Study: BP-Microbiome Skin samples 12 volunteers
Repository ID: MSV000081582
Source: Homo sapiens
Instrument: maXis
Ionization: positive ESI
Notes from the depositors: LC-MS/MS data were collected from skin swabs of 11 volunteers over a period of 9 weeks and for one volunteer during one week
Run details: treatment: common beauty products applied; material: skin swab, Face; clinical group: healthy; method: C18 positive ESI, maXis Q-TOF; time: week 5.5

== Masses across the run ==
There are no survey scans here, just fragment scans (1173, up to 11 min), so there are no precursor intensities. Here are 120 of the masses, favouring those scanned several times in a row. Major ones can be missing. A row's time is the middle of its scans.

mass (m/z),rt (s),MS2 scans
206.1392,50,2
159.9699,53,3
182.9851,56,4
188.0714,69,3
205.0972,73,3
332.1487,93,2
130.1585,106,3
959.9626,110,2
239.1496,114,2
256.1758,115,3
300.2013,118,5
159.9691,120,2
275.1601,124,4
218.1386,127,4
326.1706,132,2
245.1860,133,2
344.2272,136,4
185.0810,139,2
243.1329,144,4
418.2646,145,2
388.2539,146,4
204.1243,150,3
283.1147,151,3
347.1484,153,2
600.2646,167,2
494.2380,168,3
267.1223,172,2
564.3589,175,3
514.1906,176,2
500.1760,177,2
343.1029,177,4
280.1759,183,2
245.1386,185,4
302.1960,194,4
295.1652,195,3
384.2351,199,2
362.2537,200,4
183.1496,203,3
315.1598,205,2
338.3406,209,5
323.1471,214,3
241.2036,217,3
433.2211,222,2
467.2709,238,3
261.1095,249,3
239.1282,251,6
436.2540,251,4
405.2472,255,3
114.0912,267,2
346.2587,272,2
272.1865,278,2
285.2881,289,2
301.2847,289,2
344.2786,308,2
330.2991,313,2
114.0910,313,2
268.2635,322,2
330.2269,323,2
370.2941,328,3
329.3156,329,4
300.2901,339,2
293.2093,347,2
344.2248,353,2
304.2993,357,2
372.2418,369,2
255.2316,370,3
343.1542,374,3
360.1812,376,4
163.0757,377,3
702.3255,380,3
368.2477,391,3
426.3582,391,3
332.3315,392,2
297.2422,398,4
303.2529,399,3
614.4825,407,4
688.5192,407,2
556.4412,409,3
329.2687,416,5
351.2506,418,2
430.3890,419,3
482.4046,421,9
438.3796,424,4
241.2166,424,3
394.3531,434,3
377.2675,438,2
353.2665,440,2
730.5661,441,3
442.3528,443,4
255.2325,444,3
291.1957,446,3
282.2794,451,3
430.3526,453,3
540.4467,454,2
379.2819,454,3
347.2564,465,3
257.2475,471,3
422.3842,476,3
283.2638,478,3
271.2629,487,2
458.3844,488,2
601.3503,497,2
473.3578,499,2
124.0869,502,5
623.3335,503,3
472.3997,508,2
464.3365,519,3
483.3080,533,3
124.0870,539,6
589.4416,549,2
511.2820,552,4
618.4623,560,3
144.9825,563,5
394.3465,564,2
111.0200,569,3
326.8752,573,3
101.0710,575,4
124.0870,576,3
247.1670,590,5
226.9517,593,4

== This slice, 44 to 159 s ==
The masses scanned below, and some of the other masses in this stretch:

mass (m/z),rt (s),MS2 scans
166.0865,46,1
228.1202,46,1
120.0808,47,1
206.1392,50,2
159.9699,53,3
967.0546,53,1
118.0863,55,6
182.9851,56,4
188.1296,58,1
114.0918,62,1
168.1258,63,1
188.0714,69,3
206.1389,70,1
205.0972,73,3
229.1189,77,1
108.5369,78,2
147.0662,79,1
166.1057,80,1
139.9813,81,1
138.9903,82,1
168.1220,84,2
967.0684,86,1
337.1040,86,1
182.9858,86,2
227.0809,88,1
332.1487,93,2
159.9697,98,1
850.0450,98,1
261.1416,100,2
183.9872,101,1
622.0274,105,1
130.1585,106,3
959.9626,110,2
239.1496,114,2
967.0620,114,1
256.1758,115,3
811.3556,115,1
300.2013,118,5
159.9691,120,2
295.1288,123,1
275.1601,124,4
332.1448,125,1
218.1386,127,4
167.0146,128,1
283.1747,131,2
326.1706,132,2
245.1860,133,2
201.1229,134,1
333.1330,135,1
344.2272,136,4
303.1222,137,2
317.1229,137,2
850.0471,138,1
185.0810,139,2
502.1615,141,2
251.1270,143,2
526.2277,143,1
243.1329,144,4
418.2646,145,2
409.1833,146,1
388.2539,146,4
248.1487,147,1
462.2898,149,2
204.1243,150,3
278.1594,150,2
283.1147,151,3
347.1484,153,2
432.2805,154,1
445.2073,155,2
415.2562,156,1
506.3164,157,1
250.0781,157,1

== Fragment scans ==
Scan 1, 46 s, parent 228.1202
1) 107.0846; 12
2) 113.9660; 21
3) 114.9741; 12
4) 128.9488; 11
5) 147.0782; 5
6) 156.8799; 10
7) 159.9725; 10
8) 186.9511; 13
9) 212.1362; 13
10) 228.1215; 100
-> The ion is C9H19NNaO4+. Another ion of the same compound would help confirm this.

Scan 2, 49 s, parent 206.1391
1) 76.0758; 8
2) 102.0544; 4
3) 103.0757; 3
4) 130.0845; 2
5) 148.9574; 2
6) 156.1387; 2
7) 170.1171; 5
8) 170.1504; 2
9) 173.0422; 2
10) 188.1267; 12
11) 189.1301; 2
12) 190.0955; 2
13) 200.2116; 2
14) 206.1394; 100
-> [M+H]+ of C9H19NO4; best candidate, uncertain: Dexpanthenol, CC(C)(CO)C(O)C(=O)NCCCO. Confidence 0.56.
Possible structures for C9H19NO4 [M+H]+ (probability):
  Dexpanthenol, CC(C)(CO)C(O)C(=O)NCCCO (0.56)
  2,4-dihydroxy-N-(3-hydroxypropyl)-2,3-dimethylbutanamide, CC(CO)C(C)(O)C(=O)NCCCO (0.04)
  other (0.40)
Fragment ions:
  206.1394 = precursor
  188.1267 = C9H18NO3+ (loss of H2O)
  170.1171 = C9H16NO2+ (loss of 2 H2O)
  103.0757 = C5H11O2+ (loss of C4H9NO2)
  102.0544 = C4H8NO2+ (loss of C5H12O2)
  76.0758 = C3H10NO+ (loss of C6H10O3)

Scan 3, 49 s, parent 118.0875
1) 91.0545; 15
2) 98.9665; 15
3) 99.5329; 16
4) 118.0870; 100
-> Ion formula probably C5H12NO2+. This scan alone may not settle the call.

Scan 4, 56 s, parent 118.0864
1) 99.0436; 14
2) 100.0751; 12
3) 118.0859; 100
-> Ion formula probably C5H12NO2+. This scan alone may not settle the call.

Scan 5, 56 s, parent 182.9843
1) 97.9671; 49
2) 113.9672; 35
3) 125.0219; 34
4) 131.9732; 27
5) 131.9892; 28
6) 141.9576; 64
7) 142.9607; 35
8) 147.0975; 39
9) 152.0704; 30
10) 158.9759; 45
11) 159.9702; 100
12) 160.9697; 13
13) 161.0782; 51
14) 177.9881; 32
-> Likely inorganic or metal-containing ion. This scan alone may not settle the call. Confidence 0.78.

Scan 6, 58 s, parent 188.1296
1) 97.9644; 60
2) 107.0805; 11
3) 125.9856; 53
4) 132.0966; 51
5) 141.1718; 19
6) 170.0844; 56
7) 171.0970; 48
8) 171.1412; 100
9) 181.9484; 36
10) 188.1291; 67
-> Ion formula probably C9H18NO3+. This scan alone may not settle the call. Some main peaks are unassigned, so the spectrum may be mixed.

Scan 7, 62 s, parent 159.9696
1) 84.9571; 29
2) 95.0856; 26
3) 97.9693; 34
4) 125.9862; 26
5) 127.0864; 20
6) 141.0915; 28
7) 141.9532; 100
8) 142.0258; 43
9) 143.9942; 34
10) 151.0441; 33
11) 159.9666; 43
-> Ion formula probably C4H2NO4S+. This scan alone may not settle the call. Some main peaks are unassigned, so the spectrum may be mixed.

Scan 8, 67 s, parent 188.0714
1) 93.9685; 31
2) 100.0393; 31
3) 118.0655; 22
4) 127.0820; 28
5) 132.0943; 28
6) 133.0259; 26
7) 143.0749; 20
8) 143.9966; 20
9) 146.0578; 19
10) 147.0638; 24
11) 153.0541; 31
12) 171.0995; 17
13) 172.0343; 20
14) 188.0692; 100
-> Ion formula probably C11H10NO2+. This scan alone may not settle the call. Some main peaks are unassigned, so the spectrum may be mixed.

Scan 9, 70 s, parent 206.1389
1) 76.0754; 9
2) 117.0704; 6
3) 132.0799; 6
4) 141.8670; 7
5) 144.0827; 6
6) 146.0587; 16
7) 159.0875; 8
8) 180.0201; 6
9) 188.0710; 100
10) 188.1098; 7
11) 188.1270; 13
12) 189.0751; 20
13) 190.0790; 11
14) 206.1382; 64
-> The ion is C9H20NO4+. Some main peaks are unassigned, so the spectrum may be mixed.

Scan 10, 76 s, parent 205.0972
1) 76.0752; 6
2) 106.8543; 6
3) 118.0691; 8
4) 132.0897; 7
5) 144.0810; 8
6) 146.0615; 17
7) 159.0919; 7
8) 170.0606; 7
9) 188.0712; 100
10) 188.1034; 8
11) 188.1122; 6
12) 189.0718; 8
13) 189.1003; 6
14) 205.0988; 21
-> Likely formula C11H12N2O2 ([M+H]+, ion C11H13N2O2+). Confidence 0.85.
Possible structures for C11H12N2O2 [M+H]+ (probability):
  2-(1H-indol-3-ylmethylamino)acetic acid, O=C(O)CNCc1c[nH]c2ccccc12 (0.13)
  Tryptophan, NC(Cc1c[nH]c2ccccc12)C(=O)O (0.06)
  other (0.81)
Fragment ions:
  205.0988 = precursor
  188.0712 = C11H10NO2+ (loss of NH3)
  170.0606 = C11H8NO+ (loss of H2O + NH3)
  159.0919 = C10H11N2+ (loss of CH2O2)
  144.0810 = C10H10N+ (loss of CH3NO2)

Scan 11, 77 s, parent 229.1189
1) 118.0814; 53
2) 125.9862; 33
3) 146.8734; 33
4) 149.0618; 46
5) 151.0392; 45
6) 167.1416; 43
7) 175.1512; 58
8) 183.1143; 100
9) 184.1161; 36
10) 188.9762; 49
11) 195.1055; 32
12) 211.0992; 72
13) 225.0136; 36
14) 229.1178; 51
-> The ion is C10H17N2O4+. This scan alone may not settle the call. Some main peaks are unassigned, so the spectrum may be mixed.

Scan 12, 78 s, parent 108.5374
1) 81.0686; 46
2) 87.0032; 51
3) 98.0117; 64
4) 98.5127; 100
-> Likely inorganic or metal-containing ion. This scan alone may not settle the call. Confidence 0.76.

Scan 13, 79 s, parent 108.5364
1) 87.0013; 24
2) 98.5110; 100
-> Likely inorganic or metal-containing ion. This scan alone may not settle the call. Confidence 0.78.

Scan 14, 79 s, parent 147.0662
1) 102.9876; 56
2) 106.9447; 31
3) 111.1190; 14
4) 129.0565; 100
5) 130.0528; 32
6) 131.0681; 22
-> The ion is C6H11O4+. This scan alone may not settle the call. Some main peaks are unassigned, so the spectrum may be mixed.

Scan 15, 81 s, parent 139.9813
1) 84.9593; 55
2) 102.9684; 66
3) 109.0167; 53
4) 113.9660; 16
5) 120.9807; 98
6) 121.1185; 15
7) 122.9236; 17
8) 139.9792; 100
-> Likely inorganic or metal-containing ion. This scan alone may not settle the call. Confidence 0.77.

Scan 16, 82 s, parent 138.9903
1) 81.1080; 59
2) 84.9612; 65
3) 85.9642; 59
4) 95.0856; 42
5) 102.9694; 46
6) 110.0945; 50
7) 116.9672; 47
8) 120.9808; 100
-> Likely inorganic or metal-containing ion. This scan alone may not settle the call. Confidence 0.77.

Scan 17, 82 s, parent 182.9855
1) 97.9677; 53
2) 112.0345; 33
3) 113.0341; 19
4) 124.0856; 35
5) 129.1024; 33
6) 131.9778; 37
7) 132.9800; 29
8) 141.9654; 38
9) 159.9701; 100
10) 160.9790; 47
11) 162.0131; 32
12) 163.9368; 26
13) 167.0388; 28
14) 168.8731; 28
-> Likely inorganic or metal-containing ion. This scan alone may not settle the call. Confidence 0.78.

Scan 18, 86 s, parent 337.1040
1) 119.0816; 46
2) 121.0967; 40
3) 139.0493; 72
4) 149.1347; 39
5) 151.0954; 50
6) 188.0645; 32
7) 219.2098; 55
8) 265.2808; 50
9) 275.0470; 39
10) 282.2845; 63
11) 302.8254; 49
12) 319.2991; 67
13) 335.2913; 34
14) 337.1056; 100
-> Ion formula probably C18H18NaO5+. Another ion of the same compound would help confirm this. Some main peaks are unassigned, so the spectrum may be mixed.

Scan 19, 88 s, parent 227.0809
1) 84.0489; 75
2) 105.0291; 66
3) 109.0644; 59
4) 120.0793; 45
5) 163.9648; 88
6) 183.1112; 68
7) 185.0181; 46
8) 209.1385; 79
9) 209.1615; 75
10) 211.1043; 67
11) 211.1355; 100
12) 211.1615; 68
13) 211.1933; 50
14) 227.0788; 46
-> Ion formula probably C11H12N2NaO2+. Another ion of the same compound would help confirm this. Some main peaks are unassigned, so the spectrum may be mixed.

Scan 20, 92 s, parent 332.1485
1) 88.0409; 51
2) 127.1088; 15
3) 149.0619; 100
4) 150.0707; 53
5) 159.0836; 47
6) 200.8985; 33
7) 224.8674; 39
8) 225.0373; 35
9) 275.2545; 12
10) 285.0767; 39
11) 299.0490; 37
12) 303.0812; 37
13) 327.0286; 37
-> Ion formula probably C18H22NO5+. This scan alone may not settle the call. Some main peaks are unassigned, so the spectrum may be mixed.

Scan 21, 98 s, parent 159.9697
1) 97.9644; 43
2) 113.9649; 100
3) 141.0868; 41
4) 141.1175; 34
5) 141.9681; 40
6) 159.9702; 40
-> Ion formula probably C4H2NO4S+. This scan alone may not settle the call.

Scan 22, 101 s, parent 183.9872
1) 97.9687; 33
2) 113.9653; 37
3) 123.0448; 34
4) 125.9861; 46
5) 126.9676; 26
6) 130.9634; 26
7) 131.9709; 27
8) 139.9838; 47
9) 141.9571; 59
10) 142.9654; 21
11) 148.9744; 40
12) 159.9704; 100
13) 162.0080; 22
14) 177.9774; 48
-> Likely inorganic or metal-containing ion. This scan alone may not settle the call. Confidence 0.77.

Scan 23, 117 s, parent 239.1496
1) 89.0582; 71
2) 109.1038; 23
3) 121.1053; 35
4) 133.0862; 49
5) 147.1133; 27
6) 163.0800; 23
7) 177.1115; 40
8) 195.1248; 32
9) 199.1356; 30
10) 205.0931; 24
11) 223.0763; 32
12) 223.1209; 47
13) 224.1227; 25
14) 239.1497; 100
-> [M+H]+ of C10H22O6; best candidate, uncertain: pentaethylene glycol, OCCOCCOCCOCCOCCO. Some main peaks are unassigned, so the spectrum may be mixed.

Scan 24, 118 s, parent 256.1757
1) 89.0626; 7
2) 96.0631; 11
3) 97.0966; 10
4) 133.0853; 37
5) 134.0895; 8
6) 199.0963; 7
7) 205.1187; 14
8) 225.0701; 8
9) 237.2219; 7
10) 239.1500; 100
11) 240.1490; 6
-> Appears at about the same time as scan 23, and the two masses fit one molecule, C10H22O6, as [M+H]+ there and [M+NH4]+ here. [M+NH4]+ of C10H22O6; best candidate, uncertain: pentaethylene glycol, OCCOCCOCCOCCOCCO. Another ion of the same compound would help confirm this. Confidence 0.51.
Fragment ions:
  239.1500 = C10H23O6+ (loss of NH3)
  133.0853 = C6H13O3+

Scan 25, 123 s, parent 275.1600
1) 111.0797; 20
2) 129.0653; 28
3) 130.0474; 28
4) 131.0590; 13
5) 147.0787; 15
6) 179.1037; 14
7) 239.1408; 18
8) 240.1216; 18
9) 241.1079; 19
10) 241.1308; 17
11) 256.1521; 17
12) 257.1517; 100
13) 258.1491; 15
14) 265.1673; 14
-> Ion formula probably C12H23N2O5+. This scan alone may not settle the call. Confidence 0.81.
Possible structures (probability):
  2-[[(E)-hept-2-enoyl]amino]pentanedioic acid, CCCCC=CC(=O)NC(CCC(=O)O)C(=O)O as [M+NH4]+ (0.11)
  N(2)-(3-hydroxy-3-methylhexanoyl)-glutamine, CCCC(C)(O)CC(=O)NC(CCC(N)=O)C(=O)O as [M+H]+ (0.06)
  other (0.83)
Fragment ions:
  257.1517 = C12H21N2O4+ (loss of H2O)
  240.1216 = C12H18NO4+ (loss of H2O + NH3)
  239.1408 = C12H19N2O3+ (loss of 2 H2O)
  179.1037 = C6H15N2O4+ (loss of C6H8O)
  131.0590 = C8H7N2+
  129.0653 = C5H9N2O2+ (loss of C7H14O3)
  111.0797 = C7H11O+ (loss of C5H12N2O4)

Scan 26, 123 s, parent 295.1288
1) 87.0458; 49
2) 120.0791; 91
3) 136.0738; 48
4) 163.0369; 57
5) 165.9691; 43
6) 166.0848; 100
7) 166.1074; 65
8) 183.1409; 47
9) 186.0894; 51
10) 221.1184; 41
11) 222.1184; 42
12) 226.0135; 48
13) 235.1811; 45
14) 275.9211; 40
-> Mass differences fit C5H7NO3 to 166.0848. Candidate ion formulas, none certain: C14H19N2O5+ 0.14.

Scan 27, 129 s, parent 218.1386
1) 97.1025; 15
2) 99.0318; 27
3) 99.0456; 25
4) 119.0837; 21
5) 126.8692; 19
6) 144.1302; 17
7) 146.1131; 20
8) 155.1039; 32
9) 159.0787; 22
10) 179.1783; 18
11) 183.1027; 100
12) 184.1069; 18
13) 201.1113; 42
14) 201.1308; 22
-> The ion is C10H20NO4+. Some main peaks are unassigned, so the spectrum may be mixed.

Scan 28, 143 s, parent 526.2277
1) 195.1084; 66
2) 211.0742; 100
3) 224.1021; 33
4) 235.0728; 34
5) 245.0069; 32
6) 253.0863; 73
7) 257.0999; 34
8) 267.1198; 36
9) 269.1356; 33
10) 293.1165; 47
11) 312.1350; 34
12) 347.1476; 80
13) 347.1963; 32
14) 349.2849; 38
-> Ion formula probably C25H36NO11+. Confidence 0.54.
Fragment ions:
  347.1476 = C19H23O6+ (loss of C6H13NO5)
  269.1356 = C14H21O5+
  257.0999 = C12H17O6+
  253.0863 = C16H13O3+
  211.0742 = C14H11O2+

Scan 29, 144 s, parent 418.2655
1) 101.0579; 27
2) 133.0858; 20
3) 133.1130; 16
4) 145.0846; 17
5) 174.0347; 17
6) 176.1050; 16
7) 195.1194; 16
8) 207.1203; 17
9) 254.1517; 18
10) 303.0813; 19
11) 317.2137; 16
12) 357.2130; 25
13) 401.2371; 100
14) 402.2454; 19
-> Mass differences fit NH3 to 401.2371. Candidate ion formulas, none certain: C21H37N3NaO4+ 0.11.

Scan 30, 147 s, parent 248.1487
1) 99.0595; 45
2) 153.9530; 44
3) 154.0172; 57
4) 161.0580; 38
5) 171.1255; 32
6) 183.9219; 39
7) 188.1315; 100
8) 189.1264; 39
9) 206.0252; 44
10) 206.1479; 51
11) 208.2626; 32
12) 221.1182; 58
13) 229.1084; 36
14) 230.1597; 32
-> Ion formula probably C11H22NO5+. This scan alone may not settle the call. Some main peaks are unassigned, so the spectrum may be mixed.

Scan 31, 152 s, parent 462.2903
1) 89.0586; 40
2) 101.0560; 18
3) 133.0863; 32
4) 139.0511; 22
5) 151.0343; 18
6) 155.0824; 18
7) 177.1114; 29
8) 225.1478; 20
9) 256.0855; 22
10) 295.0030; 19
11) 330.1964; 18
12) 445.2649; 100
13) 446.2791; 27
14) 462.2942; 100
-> Mass differences fit NH3 to 445.2649. Low-mass fragments fit 89.0586 C4H9O2+. Often a marker: 89.0586 (polyethylene glycol unit); isomers are possible.

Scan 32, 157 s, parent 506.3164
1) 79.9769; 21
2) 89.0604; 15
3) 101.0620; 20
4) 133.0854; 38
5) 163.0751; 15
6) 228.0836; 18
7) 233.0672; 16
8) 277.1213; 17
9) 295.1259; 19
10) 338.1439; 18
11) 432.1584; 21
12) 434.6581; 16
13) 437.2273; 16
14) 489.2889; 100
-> Mass differences fit NH3 to 489.2889. Low-mass fragments fit 89.0604 C4H9O2+.

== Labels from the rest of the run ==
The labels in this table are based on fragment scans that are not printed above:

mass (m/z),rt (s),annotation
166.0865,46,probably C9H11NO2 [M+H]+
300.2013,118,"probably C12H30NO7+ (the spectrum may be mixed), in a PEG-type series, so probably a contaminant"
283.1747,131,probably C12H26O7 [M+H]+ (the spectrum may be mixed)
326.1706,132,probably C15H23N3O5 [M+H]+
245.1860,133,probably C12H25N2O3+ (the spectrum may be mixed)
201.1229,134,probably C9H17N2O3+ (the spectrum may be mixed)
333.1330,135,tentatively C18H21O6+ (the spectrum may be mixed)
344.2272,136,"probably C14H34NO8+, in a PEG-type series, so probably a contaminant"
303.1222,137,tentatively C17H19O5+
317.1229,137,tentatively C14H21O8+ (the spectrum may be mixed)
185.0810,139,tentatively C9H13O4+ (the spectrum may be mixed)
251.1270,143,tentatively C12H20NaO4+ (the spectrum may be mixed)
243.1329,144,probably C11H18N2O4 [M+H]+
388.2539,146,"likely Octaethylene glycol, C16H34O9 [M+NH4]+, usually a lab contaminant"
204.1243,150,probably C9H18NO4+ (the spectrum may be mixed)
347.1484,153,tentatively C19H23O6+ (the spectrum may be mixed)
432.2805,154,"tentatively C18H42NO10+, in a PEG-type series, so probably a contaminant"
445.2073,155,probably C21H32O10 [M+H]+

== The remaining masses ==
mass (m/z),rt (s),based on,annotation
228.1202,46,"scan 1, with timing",probably [M+Na]+ of the molecule that gives 206.1392 (tentatively Dexpanthenol)
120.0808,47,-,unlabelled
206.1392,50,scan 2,"tentatively Dexpanthenol, C9H19NO4 [M+H]+"
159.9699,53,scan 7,tentatively C4H2NO4S+ (the spectrum may be mixed)
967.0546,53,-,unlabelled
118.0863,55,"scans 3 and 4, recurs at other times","tentatively C5H12NO2+ (perhaps background, or a peak's tail)"
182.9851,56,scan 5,probably an inorganic or metal-containing ion
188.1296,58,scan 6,tentatively C9H18NO3+ (the spectrum may be mixed)
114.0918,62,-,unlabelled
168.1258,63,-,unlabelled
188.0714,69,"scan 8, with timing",probably [M+H-NH3]+ of the molecule that gives 205.0972 (C11H12N2O2)
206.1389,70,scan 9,probably C9H20NO4+ (the spectrum may be mixed)
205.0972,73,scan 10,probably C11H12N2O2 [M+H]+
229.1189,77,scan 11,probably C10H17N2O4+ (the spectrum may be mixed)
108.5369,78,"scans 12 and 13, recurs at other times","probably an inorganic or metal-containing ion (perhaps background, or a peak's tail)"
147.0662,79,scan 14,probably C6H11O4+ (the spectrum may be mixed)
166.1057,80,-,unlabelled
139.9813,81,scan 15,probably an inorganic or metal-containing ion
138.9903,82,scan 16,probably an inorganic or metal-containing ion
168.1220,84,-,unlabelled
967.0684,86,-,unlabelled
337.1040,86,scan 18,tentatively C18H18NaO5+ (the spectrum may be mixed)
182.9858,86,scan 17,probably an inorganic or metal-containing ion
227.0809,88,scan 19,tentatively C11H12N2NaO2+ (the spectrum may be mixed)
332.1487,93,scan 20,tentatively C18H22NO5+ (the spectrum may be mixed)
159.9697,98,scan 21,tentatively C4H2NO4S+
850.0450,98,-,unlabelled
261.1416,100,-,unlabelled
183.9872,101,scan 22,probably an inorganic or metal-containing ion
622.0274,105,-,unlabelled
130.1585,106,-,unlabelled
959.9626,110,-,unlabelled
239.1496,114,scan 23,"tentatively pentaethylene glycol, C10H22O6 [M+H]+ (the spectrum may be mixed), usually a lab contaminant"
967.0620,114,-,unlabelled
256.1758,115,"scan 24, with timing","probably [M+NH4]+ of the molecule that gives 239.1496 (tentatively pentaethylene glycol), usually a lab contaminant"
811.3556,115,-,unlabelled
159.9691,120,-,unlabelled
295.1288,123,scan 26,unlabelled
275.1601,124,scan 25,tentatively C12H23N2O5+
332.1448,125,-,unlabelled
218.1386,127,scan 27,probably C10H20NO4+ (the spectrum may be mixed)
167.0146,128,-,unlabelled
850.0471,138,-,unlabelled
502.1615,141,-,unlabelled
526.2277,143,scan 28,tentatively C25H36NO11+
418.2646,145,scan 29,unlabelled
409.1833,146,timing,"probably [M+K]+ of the molecule that gives 388.2539 (likely Octaethylene glycol), usually a lab contaminant"
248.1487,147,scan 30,tentatively C11H22NO5+ (the spectrum may be mixed)
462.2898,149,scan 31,unlabelled
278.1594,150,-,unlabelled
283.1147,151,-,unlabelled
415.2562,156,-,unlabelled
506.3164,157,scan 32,unlabelled
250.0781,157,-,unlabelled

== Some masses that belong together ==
- At 50 s, 2 masses probably come from one molecule, tentatively Dexpanthenol (C9H19NO4): 206.1392 [M+H]+ and 228.1202 [M+Na]+.
- At 73 s, 2 masses probably come from one molecule, C11H12N2O2: 205.0972 [M+H]+ and 188.0714 [M+H-NH3]+.
- At 114 s, 2 masses probably come from one molecule, tentatively pentaethylene glycol (C10H22O6), usually a lab contaminant: 239.1496 [M+H]+ and 256.1758 [M+NH4]+.
- At 146 s, 2 masses probably come from one molecule, likely Octaethylene glycol (C16H34O9), usually a lab contaminant: 388.2539 [M+NH4]+ and 409.1833 [M+K]+.